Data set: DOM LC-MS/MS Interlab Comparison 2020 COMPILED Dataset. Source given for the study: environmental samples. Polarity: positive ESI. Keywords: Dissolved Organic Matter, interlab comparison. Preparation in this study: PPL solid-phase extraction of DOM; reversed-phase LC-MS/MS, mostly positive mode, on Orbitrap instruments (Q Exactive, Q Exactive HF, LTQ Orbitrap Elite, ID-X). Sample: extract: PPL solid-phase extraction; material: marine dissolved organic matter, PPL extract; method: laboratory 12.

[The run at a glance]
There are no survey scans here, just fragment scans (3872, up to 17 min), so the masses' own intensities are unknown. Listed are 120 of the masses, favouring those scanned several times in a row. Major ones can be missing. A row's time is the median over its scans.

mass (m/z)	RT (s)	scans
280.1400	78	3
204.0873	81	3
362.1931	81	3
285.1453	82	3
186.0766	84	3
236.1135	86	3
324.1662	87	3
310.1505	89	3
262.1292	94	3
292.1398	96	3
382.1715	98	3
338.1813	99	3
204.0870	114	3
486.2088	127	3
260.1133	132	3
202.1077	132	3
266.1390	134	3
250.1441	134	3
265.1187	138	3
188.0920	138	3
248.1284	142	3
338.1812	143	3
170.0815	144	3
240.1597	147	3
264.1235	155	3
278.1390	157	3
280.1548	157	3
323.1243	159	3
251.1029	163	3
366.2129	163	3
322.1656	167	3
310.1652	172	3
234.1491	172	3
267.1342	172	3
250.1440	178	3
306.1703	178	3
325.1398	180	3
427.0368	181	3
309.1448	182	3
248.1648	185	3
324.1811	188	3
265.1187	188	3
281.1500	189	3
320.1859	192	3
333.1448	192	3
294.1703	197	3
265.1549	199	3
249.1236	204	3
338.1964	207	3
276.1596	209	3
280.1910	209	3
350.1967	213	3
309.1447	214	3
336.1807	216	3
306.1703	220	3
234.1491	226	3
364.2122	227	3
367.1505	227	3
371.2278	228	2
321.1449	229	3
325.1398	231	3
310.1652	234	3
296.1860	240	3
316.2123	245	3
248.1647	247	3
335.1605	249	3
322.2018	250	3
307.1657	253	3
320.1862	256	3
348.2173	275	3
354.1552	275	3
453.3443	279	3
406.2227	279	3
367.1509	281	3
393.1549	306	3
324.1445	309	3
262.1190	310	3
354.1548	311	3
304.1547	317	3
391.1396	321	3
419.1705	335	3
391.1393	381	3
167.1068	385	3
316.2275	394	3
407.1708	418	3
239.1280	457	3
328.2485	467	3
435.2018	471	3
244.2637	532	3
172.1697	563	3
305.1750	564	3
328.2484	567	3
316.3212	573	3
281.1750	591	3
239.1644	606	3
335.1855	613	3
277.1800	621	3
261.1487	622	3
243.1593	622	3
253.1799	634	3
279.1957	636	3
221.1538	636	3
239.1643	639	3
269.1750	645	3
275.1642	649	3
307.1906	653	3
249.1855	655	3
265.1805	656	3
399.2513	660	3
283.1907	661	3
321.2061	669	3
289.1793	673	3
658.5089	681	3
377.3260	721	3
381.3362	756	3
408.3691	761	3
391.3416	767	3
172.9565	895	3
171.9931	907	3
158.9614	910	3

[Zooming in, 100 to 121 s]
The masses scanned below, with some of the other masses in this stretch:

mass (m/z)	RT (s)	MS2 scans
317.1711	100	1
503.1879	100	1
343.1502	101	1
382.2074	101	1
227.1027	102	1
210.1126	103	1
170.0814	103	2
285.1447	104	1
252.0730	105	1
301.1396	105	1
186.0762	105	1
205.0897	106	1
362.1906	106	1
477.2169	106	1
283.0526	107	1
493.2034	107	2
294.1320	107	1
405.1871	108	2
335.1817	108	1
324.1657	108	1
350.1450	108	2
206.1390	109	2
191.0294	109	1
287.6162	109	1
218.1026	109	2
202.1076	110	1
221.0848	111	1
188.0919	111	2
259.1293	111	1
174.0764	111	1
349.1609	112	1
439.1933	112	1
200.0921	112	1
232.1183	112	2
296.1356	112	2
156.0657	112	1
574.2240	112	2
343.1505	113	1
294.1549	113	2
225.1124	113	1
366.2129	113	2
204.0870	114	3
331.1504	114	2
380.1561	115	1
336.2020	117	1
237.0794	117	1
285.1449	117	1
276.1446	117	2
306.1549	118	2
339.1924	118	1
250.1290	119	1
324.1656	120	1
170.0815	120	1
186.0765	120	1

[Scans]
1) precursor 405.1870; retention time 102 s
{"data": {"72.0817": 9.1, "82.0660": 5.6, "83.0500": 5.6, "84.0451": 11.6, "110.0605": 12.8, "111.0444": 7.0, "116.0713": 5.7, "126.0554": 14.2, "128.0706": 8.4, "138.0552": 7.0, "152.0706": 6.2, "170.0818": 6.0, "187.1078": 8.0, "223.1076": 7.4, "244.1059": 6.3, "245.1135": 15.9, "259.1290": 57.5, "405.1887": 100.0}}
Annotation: Losses from the precursor: C6H10O4 to 259.1290. Tentative formulas, best first: C17H29N2O9+, score 0.56. Assuming C17H29N2O9+: peaks explained: 259.1290 C11H19N2O5+, 245.1135 C10H17N2O5+, 223.1076 C11H15N2O3+, 187.1078 C8H15N2O3+, 170.0818 C8H12NO3+, 152.0706 C8H10NO2+, 138.0552 C7H8NO2+, 128.0706 C6H10NO2+, 126.0554 C6H8NO2+, 116.0713 C5H10NO2+, 111.0444 C6H7O2+, 110.0605 C6H8NO+, 84.0451 C4H6NO+, 83.0500 C5H7O+, 82.0660 C5H8N+, 72.0817 C4H10N+. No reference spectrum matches.

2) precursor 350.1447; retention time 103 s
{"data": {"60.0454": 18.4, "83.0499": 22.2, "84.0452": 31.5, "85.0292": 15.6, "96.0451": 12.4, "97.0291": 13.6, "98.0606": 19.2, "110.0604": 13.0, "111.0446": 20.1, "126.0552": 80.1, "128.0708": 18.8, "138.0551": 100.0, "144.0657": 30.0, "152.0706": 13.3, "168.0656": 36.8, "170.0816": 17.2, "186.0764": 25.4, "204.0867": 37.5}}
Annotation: Ion formula C14H24NO9+; adduct and structure open.
Annotated peaks:
204.0867 C8H14NO5+ (loss of C6H10O4)
186.0764 C8H12NO4+ (loss of C6H12O5)
170.0816 C8H12NO3+ (loss of C6H12O6)
168.0656 C8H10NO3+ (loss of C6H14O6)
152.0706 C8H10NO2+ (loss of C6H14O7)
144.0657 C6H10NO3+
138.0551 C7H8NO2+
128.0708 C6H10NO2+
126.0552 C6H8NO2+
111.0446 C6H7O2+
110.0604 C6H8NO+
98.0606 C5H8NO+
97.0291 C5H5O2+
96.0451 C5H6NO+
85.0292 C4H5O2+
84.0452 C4H6NO+
83.0499 C5H7O+
60.0454 C2H6NO+

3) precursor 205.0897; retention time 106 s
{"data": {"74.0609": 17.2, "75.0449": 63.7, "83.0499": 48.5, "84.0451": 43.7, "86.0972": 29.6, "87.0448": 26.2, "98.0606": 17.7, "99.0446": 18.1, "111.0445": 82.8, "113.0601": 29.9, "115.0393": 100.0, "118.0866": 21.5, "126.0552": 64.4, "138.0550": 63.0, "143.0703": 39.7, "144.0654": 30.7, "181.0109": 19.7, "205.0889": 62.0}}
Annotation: Ion formula probably C8H14NO5+. What was isolated is the M+1 isotope of that ion.

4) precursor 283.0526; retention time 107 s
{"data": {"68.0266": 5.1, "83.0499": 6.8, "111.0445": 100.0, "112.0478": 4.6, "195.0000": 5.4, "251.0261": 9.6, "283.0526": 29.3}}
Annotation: Low-mass fragments fit 83.0499 C5H7O+. No formula scored well. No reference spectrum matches.

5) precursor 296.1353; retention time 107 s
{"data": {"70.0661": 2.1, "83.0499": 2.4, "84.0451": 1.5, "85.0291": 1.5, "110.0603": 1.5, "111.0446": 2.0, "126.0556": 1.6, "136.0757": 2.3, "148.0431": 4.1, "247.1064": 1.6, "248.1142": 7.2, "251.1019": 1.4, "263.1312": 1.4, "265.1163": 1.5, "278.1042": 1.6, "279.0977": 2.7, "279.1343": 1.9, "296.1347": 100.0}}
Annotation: Ion formula probably C11H22NO8+. A better scan would help confirm this.
Annotated peaks:
296.1347 C11H22NO8+ precursor
248.1142 C10H18NO6+ (loss of CH4O2)
111.0446 C6H7O2+
85.0291 C4H5O2+
83.0499 C5H7O+

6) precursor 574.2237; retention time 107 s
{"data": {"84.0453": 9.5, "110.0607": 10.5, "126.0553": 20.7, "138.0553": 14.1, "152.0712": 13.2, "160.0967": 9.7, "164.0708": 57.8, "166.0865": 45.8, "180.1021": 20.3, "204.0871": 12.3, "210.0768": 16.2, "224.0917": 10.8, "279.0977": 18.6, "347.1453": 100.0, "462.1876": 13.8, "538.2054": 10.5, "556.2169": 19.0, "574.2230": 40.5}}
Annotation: Losses from the precursor: H2O to 556.2169, 2 H2O to 538.2054. Tentative formulas, best first: C36H32NO6+, score 0.80. Assuming C36H32NO6+: fragment formulas: 556.2169 C36H30NO5+, 538.2054 C36H28NO4+, 462.1876 C34H24NO+, 347.1453 C26H19O+, 224.0917 C11H14NO4+, 210.0768 C10H12NO4+, 204.0871 C8H14NO5+, 180.1021 C10H14NO2+, 166.0865 C9H12NO2+, 164.0708 C9H10NO2+, 160.0967 C7H14NO3+, 152.0712 C8H10NO2+, 138.0553 C7H8NO2+, 126.0553 C6H8NO2+, 110.0607 C6H8NO+, 84.0453 C4H6NO+. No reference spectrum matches.

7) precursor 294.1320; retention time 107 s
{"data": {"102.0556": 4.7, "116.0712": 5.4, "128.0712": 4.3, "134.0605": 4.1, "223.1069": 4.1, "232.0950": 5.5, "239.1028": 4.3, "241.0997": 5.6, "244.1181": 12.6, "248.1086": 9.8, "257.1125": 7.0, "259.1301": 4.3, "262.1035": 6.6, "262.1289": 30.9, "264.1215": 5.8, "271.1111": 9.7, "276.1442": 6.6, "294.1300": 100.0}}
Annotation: Losses from the precursor: CH2O to 264.1215. Low-mass fragments fit 128.0712 C6H10NO2+, 116.0712 C5H10NO2+, 102.0556 C4H8NO2+. No formula scored well. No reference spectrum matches.

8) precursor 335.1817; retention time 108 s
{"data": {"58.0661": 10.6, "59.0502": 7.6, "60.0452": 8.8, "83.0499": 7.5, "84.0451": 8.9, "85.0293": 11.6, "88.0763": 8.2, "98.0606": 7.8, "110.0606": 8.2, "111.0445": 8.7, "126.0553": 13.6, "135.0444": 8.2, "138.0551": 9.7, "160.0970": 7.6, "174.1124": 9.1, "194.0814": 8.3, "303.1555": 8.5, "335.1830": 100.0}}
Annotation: Ion formula C14H27N2O7+; adduct and structure open. Another ion of the same compound would help confirm this.
Annotated peaks:
335.1830 C14H27N2O7+ precursor
303.1555 C13H23N2O6+ (loss of CH4O)
174.1124 C8H16NO3+ (loss of C6H11NO4)
160.0970 C7H14NO3+ (loss of C7H13NO4)
138.0551 C7H8NO2+
135.0444 C8H7O2+
126.0553 C6H8NO2+
111.0445 C6H7O2+
110.0606 C6H8NO+
98.0606 C5H8NO+
88.0763 C4H10NO+
85.0293 C4H5O2+
84.0451 C4H6NO+
83.0499 C5H7O+
60.0452 C2H6NO+
59.0502 C3H7O+
58.0661 C3H8N+

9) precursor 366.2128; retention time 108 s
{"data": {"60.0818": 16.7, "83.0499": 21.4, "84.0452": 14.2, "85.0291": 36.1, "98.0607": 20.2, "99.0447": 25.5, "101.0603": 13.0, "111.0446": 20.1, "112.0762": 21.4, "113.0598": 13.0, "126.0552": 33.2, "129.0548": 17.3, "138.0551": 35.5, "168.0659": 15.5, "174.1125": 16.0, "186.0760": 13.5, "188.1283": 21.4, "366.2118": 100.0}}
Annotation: C16H32NO8+; most likely C16H31NO8 as [M+H]+. No structure assigned.
Annotated peaks:
366.2118 C16H32NO8+ precursor
188.1283 C9H18NO3+ (loss of C7H14O5)
186.0760 C8H12NO4+
174.1125 C8H16NO3+ (loss of C8H16O5)
168.0659 C8H10NO3+
138.0551 C7H8NO2+
129.0548 C6H9O3+
126.0552 C6H8NO2+
113.0598 C6H9O2+
112.0762 C6H10NO+
111.0446 C6H7O2+
101.0603 C5H9O2+
99.0447 C5H7O2+
98.0607 C5H8NO+
85.0291 C4H5O2+
84.0452 C4H6NO+
83.0499 C5H7O+
60.0818 C3H10N+

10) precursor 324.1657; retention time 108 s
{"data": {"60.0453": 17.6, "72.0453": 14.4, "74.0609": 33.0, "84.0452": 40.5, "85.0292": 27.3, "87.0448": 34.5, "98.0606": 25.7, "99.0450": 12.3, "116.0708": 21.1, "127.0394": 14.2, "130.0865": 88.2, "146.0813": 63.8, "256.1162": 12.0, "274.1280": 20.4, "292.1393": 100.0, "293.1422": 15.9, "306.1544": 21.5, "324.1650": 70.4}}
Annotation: Ion formula C13H26NO8+; adduct and structure open. Class: Organooxygen compounds.
Annotated peaks:
324.1650 C13H26NO8+ precursor
306.1544 C13H24NO7+ (loss of H2O)
292.1393 C12H22NO7+ (loss of CH4O)
146.0813 C6H12NO3+ (loss of C7H14O5)
130.0865 C6H12NO2+ (loss of C7H14O6)
127.0394 C6H7O3+
116.0708 C5H10NO2+
99.0450 C5H7O2+
98.0606 C5H8NO+
87.0448 C4H7O2+
85.0292 C4H5O2+
84.0452 C4H6NO+
74.0609 C3H8NO+
72.0453 C3H6NO+
60.0453 C2H6NO+

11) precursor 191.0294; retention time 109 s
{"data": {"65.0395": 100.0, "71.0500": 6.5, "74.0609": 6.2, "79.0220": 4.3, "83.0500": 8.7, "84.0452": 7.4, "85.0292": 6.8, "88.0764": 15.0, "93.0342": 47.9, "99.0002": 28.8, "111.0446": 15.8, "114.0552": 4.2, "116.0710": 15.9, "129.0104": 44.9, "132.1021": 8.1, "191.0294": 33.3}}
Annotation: Low-mass fragments fit 65.0395 C5H5+. No formula scored well. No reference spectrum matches.

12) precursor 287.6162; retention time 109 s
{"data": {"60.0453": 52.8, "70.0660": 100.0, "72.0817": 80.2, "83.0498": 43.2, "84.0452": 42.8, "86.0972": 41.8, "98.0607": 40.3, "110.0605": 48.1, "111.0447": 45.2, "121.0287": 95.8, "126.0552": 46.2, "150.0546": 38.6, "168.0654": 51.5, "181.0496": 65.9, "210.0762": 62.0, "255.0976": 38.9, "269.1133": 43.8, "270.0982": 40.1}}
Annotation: Low-mass fragments fit 86.0972 C5H12N+, 84.0452 C4H6NO+, 83.0498 C5H7O+, 72.0817 C4H10N+, 70.0660 C4H8N+, 60.0453 C2H6NO+. Often a marker: 86.0972 (leucine or isoleucine immonium), 84.0452 (glutamate or glutamine fragment), 70.0660 (proline immonium); isomers are possible. No formula scored well. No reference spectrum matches.

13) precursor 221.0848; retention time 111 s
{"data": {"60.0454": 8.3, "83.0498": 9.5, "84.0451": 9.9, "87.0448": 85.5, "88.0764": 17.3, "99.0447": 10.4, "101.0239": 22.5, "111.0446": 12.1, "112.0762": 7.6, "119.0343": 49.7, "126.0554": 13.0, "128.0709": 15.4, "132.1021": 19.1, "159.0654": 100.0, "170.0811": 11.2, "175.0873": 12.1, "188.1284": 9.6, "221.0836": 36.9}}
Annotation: Ion formula probably C9H17O4S+. The call may need more than this one scan.
Annotated peaks:
221.0836 C9H17O4S+ precursor
159.0654 C7H11O4+ (loss of C2H6S)
119.0343 C4H7O4+ (loss of C5H10S)
111.0446 C6H7O2+
101.0239 C4H5O3+ (loss of C5H12OS)
99.0447 C5H7O2+ (loss of C4H10O2S)
87.0448 C4H7O2+ (loss of C5H10O2S)
83.0498 C5H7O+ (loss of C4H10O3S)

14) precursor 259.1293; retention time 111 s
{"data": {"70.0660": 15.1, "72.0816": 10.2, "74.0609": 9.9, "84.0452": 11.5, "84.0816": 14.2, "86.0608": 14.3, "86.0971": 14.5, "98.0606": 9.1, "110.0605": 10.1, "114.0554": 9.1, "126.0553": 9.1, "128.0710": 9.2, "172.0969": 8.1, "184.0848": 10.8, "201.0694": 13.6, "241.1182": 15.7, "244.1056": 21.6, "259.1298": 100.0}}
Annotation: Ion formula C11H19N2O5+; adduct and structure open.
Annotated peaks:
259.1298 C11H19N2O5+ precursor
244.1056 C10H16N2O5+•
241.1182 C11H17N2O4+ (loss of H2O)
184.0848 C8H12N2O3+•
172.0969 C8H14NO3+ (loss of C3H5NO2)
128.0710 C6H10NO2+ (loss of C5H9NO3)
126.0553 C6H8NO2+ (loss of C5H11NO3)
114.0554 C5H8NO2+ (loss of C6H11NO3)
110.0605 C6H8NO+ (loss of C5H11NO4)
98.0606 C5H8NO+ (loss of C6H11NO4)
86.0971 C5H12N+ (loss of C6H7NO5)
86.0608 C4H8NO+ (loss of C7H11NO4)
84.0816 C5H10N+ (loss of C6H9NO5)
84.0452 C4H6NO+ (loss of C7H13NO4)
74.0609 C3H8NO+ (loss of C8H11NO4)
72.0816 C4H10N+ (loss of C7H9NO5)
70.0660 C4H8N+ (loss of C7H11NO5)

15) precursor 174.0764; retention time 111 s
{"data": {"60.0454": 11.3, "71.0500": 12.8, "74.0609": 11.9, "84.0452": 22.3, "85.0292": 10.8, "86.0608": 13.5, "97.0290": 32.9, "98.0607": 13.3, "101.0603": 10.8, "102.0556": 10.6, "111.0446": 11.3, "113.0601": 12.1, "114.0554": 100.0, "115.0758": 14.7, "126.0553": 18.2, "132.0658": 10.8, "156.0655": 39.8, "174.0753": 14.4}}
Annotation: Ion formula C7H12NO4+; adduct and structure open.
Annotated peaks:
174.0753 C7H12NO4+ precursor
156.0655 C7H10NO3+ (loss of H2O)
132.0658 C5H10NO3+ (loss of C2H2O)
126.0553 C6H8NO2+ (loss of CH4O2)
115.0758 C6H11O2+ (loss of CHNO2)
114.0554 C5H8NO2+ (loss of C2H4O2)
113.0601 C6H9O2+ (loss of CH3NO2)
111.0446 C6H7O2+ (loss of CH5NO2)
102.0556 C4H8NO2+ (loss of C3H4O2)
101.0603 C5H9O2+ (loss of C2H3NO2)
98.0607 C5H8NO+ (loss of C2H4O3)
97.0290 C5H5O2+ (loss of C2H7NO2)
86.0608 C4H8NO+ (loss of C3H4O3)
85.0292 C4H5O2+ (loss of C3H7NO2)
84.0452 C4H6NO+ (loss of C3H6O3)
74.0609 C3H8NO+ (loss of C4H4O3)
71.0500 C4H7O+ (loss of C3H5NO3)
60.0454 C2H6NO+ (loss of C5H6O3)

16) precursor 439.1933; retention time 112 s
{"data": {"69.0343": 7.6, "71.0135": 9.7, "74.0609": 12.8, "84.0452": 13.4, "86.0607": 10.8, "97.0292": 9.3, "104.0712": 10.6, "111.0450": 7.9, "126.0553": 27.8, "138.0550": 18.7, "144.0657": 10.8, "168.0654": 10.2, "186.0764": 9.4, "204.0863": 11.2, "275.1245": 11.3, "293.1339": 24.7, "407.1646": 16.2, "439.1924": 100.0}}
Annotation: Low-mass fragments fit 144.0657 C6H10NO3+, 111.0450 C6H7O2+, 104.0712 C4H10NO2+, 97.0292 C5H5O2+, 86.0607 C4H8NO+, 84.0452 C4H6NO+, 74.0609 C3H8NO+, 71.0135 C3H3O2+, 69.0343 C4H5O+. Often a marker: 84.0452 (glutamate or glutamine fragment); isomers are possible. No formula scored well. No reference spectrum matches.

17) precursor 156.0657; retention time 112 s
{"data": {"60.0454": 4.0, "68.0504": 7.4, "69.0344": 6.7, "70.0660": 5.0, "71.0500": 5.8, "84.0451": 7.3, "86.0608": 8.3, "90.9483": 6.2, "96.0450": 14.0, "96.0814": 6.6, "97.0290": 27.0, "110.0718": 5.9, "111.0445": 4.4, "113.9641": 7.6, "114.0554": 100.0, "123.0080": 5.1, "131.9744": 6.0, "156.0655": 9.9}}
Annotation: Ion formula C7H10NO3+; adduct and structure open.
Annotated peaks:
156.0655 C7H10NO3+ precursor
114.0554 C5H8NO2+ (loss of C2H2O)
111.0445 C6H7O2+ (loss of CH3NO)
97.0290 C5H5O2+ (loss of C2H5NO)
96.0450 C5H6NO+ (loss of C2H4O2)
86.0608 C4H8NO+ (loss of C3H2O2)
84.0451 C4H6NO+ (loss of C3H4O2)
71.0500 C4H7O+ (loss of C3H3NO2)
70.0660 C4H8N+ (loss of C3H2O3)
69.0344 C4H5O+ (loss of C3H5NO2)
68.0504 C4H6N+ (loss of C3H4O3)
60.0454 C2H6NO+ (loss of C5H4O2)

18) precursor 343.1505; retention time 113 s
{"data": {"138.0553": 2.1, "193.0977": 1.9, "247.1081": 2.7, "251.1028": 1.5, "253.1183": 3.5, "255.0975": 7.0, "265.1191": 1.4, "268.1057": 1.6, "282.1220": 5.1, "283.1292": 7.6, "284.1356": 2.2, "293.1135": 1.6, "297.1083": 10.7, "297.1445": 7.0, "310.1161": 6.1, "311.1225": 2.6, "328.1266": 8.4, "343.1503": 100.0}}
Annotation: C15H23N2O7+; most likely C15H22N2O7 as [M+H]+. No structure assigned. Class: Carboxylic acids and derivatives.
Annotated peaks:
343.1503 C15H23N2O7+ precursor
328.1266 C14H20N2O7+•
310.1161 C14H18N2O6+•
297.1445 C14H21N2O5+ (loss of CH2O2)
297.1083 C13H17N2O6+ (loss of C2H6O)
293.1135 C14H17N2O5+
283.1292 C13H19N2O5+ (loss of C2H4O2)
282.1220 C13H18N2O5+•
268.1057 C12H16N2O5+•
265.1191 C13H17N2O4+ (loss of C2H6O3)
255.0975 C11H15N2O5+ (loss of C4H8O2)
253.1183 C12H17N2O4+ (loss of C3H6O3)
251.1028 C12H15N2O4+ (loss of C3H8O3)
247.1081 C13H15N2O3+
193.0977 C10H13N2O2+ (loss of C5H10O5)
138.0553 C7H8NO2+

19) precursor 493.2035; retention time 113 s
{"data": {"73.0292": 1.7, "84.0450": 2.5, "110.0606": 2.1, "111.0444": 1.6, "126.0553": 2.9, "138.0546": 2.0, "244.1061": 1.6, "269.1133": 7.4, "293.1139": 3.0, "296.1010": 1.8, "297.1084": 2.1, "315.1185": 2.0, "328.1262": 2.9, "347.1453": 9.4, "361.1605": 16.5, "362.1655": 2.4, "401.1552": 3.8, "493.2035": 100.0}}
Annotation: C20H33N2O12+; most likely C20H32N2O12 as [M+H]+. No structure assigned.
Annotated peaks:
493.2035 C20H33N2O12+ precursor
401.1552 C17H25N2O9+ (loss of C3H8O3)
361.1605 C15H25N2O8+ (loss of C5H8O4)
347.1453 C14H23N2O8+ (loss of C6H10O4)
328.1262 C11H22NO10+ (loss of C9H11NO2)
315.1185 C13H19N2O7+ (loss of C7H14O5)
297.1084 C13H17N2O6+ (loss of C7H16O6)
296.1010 C13H16N2O6+•
269.1133 C12H17N2O5+
138.0546 C7H8NO2+
126.0553 C6H8NO2+
111.0444 C6H7O2+
110.0606 C6H8NO+
84.0450 C4H6NO+
73.0292 C3H5O2+

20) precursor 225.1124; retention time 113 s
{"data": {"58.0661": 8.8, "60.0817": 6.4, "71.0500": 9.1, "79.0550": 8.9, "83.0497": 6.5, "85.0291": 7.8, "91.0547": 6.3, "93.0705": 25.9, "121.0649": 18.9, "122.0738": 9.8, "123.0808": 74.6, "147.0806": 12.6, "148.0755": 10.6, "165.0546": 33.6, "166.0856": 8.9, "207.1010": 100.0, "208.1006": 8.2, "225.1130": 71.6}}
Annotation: Ion formula C12H17O4+; adduct and structure open.
Annotated peaks:
225.1130 C12H17O4+ precursor
165.0546 C9H9O3+ (loss of C3H8O)
147.0806 C10H11O+ (loss of C2H6O3)
121.0649 C8H9O+ (loss of C4H8O3)
93.0705 C7H9+ (loss of C5H8O4)
91.0547 C7H7+ (loss of C5H10O4)
85.0291 C4H5O2+ (loss of C8H12O2)
83.0497 C5H7O+ (loss of C7H10O3)
79.0550 C6H7+ (loss of C6H10O4)
71.0500 C4H7O+ (loss of C8H10O3)

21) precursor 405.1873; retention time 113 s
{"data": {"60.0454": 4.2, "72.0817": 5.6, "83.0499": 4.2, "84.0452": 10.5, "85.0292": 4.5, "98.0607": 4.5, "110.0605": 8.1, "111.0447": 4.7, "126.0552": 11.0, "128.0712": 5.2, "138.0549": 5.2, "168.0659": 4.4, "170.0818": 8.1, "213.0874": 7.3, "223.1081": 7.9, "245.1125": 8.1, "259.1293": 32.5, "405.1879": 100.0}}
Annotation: Losses from the precursor: C6H10O4 to 259.1293. Tentative formulas, best first: C17H29N2O9+, score 0.60. Assuming C17H29N2O9+: assigned ions: 259.1293 C11H19N2O5+, 223.1081 C11H15N2O3+, 213.0874 C9H13N2O4+, 170.0818 C8H12NO3+, 168.0659 C8H10NO3+, 138.0549 C7H8NO2+, 128.0712 C6H10NO2+, 126.0552 C6H8NO2+, 111.0447 C6H7O2+, 110.0605 C6H8NO+, 98.0607 C5H8NO+, 85.0292 C4H5O2+, 84.0452 C4H6NO+, 83.0499 C5H7O+, 72.0817 C4H10N+, 60.0454 C2H6NO+. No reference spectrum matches.

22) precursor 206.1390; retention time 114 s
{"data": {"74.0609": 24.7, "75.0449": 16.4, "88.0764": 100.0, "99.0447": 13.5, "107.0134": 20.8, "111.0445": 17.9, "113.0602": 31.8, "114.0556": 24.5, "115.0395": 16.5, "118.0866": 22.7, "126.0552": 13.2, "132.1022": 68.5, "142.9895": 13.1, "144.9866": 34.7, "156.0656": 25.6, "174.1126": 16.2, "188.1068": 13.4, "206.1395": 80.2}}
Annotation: C9H20NO4+; most likely C9H19NO4 as [M+H]+. No structure assigned.
Annotated peaks:
206.1395 C9H20NO4+ precursor
174.1126 C8H16NO3+ (loss of CH4O)
132.1022 C6H14NO2+ (loss of C3H6O2)
126.0552 C6H8NO2+
118.0866 C5H12NO2+ (loss of C4H8O2)
113.0602 C6H9O2+
111.0445 C6H7O2+
99.0447 C5H7O2+
88.0764 C4H10NO+ (loss of C5H10O3)
75.0449 C3H7O2+ (loss of C6H13NO2)
74.0609 C3H8NO+ (loss of C6H12O3)

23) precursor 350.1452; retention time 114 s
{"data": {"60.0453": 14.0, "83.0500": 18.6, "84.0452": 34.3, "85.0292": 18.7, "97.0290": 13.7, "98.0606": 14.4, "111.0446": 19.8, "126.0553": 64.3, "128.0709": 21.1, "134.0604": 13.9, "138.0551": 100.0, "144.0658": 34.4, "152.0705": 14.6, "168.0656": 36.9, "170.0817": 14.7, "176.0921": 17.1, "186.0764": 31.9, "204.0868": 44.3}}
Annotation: Ion formula C14H24NO9+; adduct and structure open.
Annotated peaks:
204.0868 C8H14NO5+ (loss of C6H10O4)
186.0764 C8H12NO4+ (loss of C6H12O5)
176.0921 C7H14NO4+ (loss of C7H10O5)
170.0817 C8H12NO3+ (loss of C6H12O6)
168.0656 C8H10NO3+ (loss of C6H14O6)
152.0705 C8H10NO2+ (loss of C6H14O7)
144.0658 C6H10NO3+
138.0551 C7H8NO2+
134.0604 C8H8NO+
128.0709 C6H10NO2+
126.0553 C6H8NO2+
111.0446 C6H7O2+
98.0606 C5H8NO+
97.0290 C5H5O2+
85.0292 C4H5O2+
84.0452 C4H6NO+
83.0500 C5H7O+
60.0453 C2H6NO+

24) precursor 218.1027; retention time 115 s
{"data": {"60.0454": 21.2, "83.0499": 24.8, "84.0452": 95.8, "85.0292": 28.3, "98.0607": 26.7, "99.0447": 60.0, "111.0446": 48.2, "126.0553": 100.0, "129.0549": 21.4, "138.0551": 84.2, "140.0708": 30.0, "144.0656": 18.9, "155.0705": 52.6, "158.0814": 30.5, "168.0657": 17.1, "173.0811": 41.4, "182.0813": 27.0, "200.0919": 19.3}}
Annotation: Ion formula C9H16NO5+; adduct and structure open.
Annotated peaks:
200.0919 C9H14NO4+ (loss of H2O)
182.0813 C9H12NO3+ (loss of 2 H2O)
173.0811 C8H13O4+ (loss of CH3NO)
168.0657 C8H10NO3+
158.0814 C7H12NO3+ (loss of C2H4O2)
155.0705 C8H11O3+ (loss of CH5NO2)
144.0656 C6H10NO3+ (loss of C3H6O2)
140.0708 C7H10NO2+ (loss of C2H6O3)
138.0551 C7H8NO2+
129.0549 C6H9O3+ (loss of C3H7NO2)
126.0553 C6H8NO2+ (loss of C3H8O3)
111.0446 C6H7O2+ (loss of C3H9NO3)
99.0447 C5H7O2+ (loss of C4H9NO3)
98.0607 C5H8NO+ (loss of C4H8O4)
85.0292 C4H5O2+ (loss of C5H11NO3)
84.0452 C4H6NO+ (loss of C5H10O4)
83.0499 C5H7O+ (loss of C4H9NO4)
60.0454 C2H6NO+ (loss of C7H10O4)

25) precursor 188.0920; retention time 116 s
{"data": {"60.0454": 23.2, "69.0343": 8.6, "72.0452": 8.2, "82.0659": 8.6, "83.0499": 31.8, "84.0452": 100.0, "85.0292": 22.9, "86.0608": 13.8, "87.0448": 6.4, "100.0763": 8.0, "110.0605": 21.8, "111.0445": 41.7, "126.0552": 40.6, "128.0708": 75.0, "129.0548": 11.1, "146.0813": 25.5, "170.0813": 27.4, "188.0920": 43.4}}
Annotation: Ion formula C8H14NO4+; adduct and structure open. Class: Organooxygen compounds.
Annotated peaks:
188.0920 C8H14NO4+ precursor
170.0813 C8H12NO3+ (loss of H2O)
146.0813 C6H12NO3+ (loss of C2H2O)
129.0548 C6H9O3+ (loss of C2H5NO)
128.0708 C6H10NO2+ (loss of C2H4O2)
126.0552 C6H8NO2+ (loss of C2H6O2)
111.0445 C6H7O2+ (loss of C2H7NO2)
110.0605 C6H8NO+ (loss of C2H6O3)
100.0763 C5H10NO+ (loss of C3H4O3)
87.0448 C4H7O2+ (loss of C4H7NO2)
86.0608 C4H8NO+ (loss of C4H6O3)
85.0292 C4H5O2+ (loss of C4H9NO2)
84.0452 C4H6NO+ (loss of C4H8O3)
83.0499 C5H7O+ (loss of C3H7NO3)
82.0659 C5H8N+ (loss of C3H6O4)
72.0452 C3H6NO+ (loss of C5H8O3)
69.0343 C4H5O+ (loss of C4H9NO3)
60.0454 C2H6NO+ (loss of C6H8O3)

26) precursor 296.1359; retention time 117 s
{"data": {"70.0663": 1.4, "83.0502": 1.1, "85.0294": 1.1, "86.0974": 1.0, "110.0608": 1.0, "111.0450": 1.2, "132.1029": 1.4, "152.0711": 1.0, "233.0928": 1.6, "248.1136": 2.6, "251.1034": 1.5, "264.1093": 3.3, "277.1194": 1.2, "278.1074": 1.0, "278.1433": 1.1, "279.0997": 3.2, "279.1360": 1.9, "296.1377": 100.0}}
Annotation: Losses from the precursor: CH4O to 264.1093. Low-mass fragments fit 132.1029 C6H14NO2+, 111.0450 C6H7O2+, 110.0608 C6H8NO+, 86.0974 C5H12N+, 85.0294 C4H5O2+, 83.0502 C5H7O+, 70.0663 C4H8N+. Often a marker: 86.0974 (leucine or isoleucine immonium), 70.0663 (proline immonium); isomers are possible. No formula scored well. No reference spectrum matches.

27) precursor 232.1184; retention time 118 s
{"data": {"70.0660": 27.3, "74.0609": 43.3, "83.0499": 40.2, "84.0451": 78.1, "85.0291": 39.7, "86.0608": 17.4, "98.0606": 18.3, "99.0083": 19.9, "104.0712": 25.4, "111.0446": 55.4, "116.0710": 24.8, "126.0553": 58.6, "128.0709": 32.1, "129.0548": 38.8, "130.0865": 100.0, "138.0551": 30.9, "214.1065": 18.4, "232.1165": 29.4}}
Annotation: Ion formula C10H18NO5+; adduct and structure open.
Annotated peaks:
232.1165 C10H18NO5+ precursor
138.0551 C7H8NO2+
130.0865 C6H12NO2+ (loss of C4H6O3)
129.0548 C6H9O3+ (loss of C4H9NO2)
128.0709 C6H10NO2+ (loss of C4H8O3)
126.0553 C6H8NO2+ (loss of C4H10O3)
116.0710 C5H10NO2+ (loss of C5H8O3)
111.0446 C6H7O2+ (loss of C4H11NO3)
104.0712 C4H10NO2+ (loss of C6H8O3)
99.0083 C4H3O3+ (loss of C6H15NO2)
98.0606 C5H8NO+ (loss of C5H10O4)
86.0608 C4H8NO+ (loss of C6H10O4)
85.0291 C4H5O2+ (loss of C6H13NO3)
84.0451 C4H6NO+ (loss of C6H12O4)
83.0499 C5H7O+ (loss of C5H11NO4)
74.0609 C3H8NO+ (loss of C7H10O4)
70.0660 C4H8N+ (loss of C6H10O5)

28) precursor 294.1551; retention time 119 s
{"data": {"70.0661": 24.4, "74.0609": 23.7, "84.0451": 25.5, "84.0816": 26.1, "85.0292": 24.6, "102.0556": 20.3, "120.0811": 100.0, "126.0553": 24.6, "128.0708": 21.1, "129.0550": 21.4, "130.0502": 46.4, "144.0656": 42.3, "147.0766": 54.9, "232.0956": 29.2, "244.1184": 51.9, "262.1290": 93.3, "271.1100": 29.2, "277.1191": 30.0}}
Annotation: C12H24NO7+; most likely C12H23NO7 as [M+H]+. No structure assigned.
Annotated peaks:
262.1290 C11H20NO6+ (loss of CH4O)
244.1184 C11H18NO5+
144.0656 C6H10NO3+ (loss of C6H14O4)
130.0502 C5H8NO3+ (loss of C7H16O4)
129.0550 C6H9O3+ (loss of C6H15NO4)
128.0708 C6H10NO2+ (loss of C6H14O5)
126.0553 C6H8NO2+
120.0811 C8H10N+
102.0556 C4H8NO2+ (loss of C8H16O5)
85.0292 C4H5O2+
84.0816 C5H10N+
84.0451 C4H6NO+
74.0609 C3H8NO+
70.0661 C4H8N+

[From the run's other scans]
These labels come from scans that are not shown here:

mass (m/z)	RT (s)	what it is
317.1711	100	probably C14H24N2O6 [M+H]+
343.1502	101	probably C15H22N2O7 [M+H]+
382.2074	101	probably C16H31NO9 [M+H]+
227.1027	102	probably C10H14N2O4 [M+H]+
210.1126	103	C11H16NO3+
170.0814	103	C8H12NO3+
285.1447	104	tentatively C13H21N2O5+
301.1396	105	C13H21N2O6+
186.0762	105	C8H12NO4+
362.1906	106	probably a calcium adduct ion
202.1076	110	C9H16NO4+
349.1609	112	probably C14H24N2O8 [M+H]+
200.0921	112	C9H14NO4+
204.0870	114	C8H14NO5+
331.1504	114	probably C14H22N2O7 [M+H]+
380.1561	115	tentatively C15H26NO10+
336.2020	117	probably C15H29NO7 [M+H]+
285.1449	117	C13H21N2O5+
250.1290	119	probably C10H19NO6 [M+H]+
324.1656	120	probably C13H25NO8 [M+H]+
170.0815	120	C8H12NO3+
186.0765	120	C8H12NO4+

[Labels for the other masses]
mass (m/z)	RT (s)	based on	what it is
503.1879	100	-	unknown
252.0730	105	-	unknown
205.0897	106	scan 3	perhaps an isotope peak of C8H14NO5+
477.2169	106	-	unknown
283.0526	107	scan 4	unknown
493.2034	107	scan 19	probably C20H32N2O12 [M+H]+
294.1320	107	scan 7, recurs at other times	unknown (perhaps background, or a peak's tail)
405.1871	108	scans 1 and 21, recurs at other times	unknown (perhaps background, or a peak's tail)
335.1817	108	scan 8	probably C14H27N2O7+
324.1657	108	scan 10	C13H26NO8+
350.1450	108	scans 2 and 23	C14H24NO9+
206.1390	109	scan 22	probably C9H19NO4 [M+H]+
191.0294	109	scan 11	unknown
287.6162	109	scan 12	unknown
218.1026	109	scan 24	C9H16NO5+
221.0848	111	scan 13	tentatively C9H17O4S+
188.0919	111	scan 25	C8H14NO4+
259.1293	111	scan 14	C11H19N2O5+
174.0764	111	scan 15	C7H12NO4+
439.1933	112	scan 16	unknown
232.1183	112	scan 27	C10H18NO5+
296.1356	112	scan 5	tentatively C11H22NO8+
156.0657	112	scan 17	C7H10NO3+
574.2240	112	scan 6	unknown
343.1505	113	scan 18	probably C15H22N2O7 [M+H]+
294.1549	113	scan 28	probably C12H23NO7 [M+H]+
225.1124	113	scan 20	C12H17O4+
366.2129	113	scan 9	probably C16H31NO8 [M+H]+
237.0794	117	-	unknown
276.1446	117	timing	probably [M+H-H2O]+ of the molecule that gives 294.1549 (C12H23NO7)
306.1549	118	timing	probably [M+H-H2O]+ of the molecule that gives 324.1656 (C13H25NO8)
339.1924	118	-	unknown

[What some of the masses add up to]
- At 113 s, 2 masses probably come from one molecule, C12H23NO7: 294.1549 [M+H]+ and 276.1446 [M+H-H2O]+.
- At 120 s, 2 masses probably come from one molecule, C13H25NO8: 324.1656 [M+H]+ and 306.1549 [M+H-H2O]+.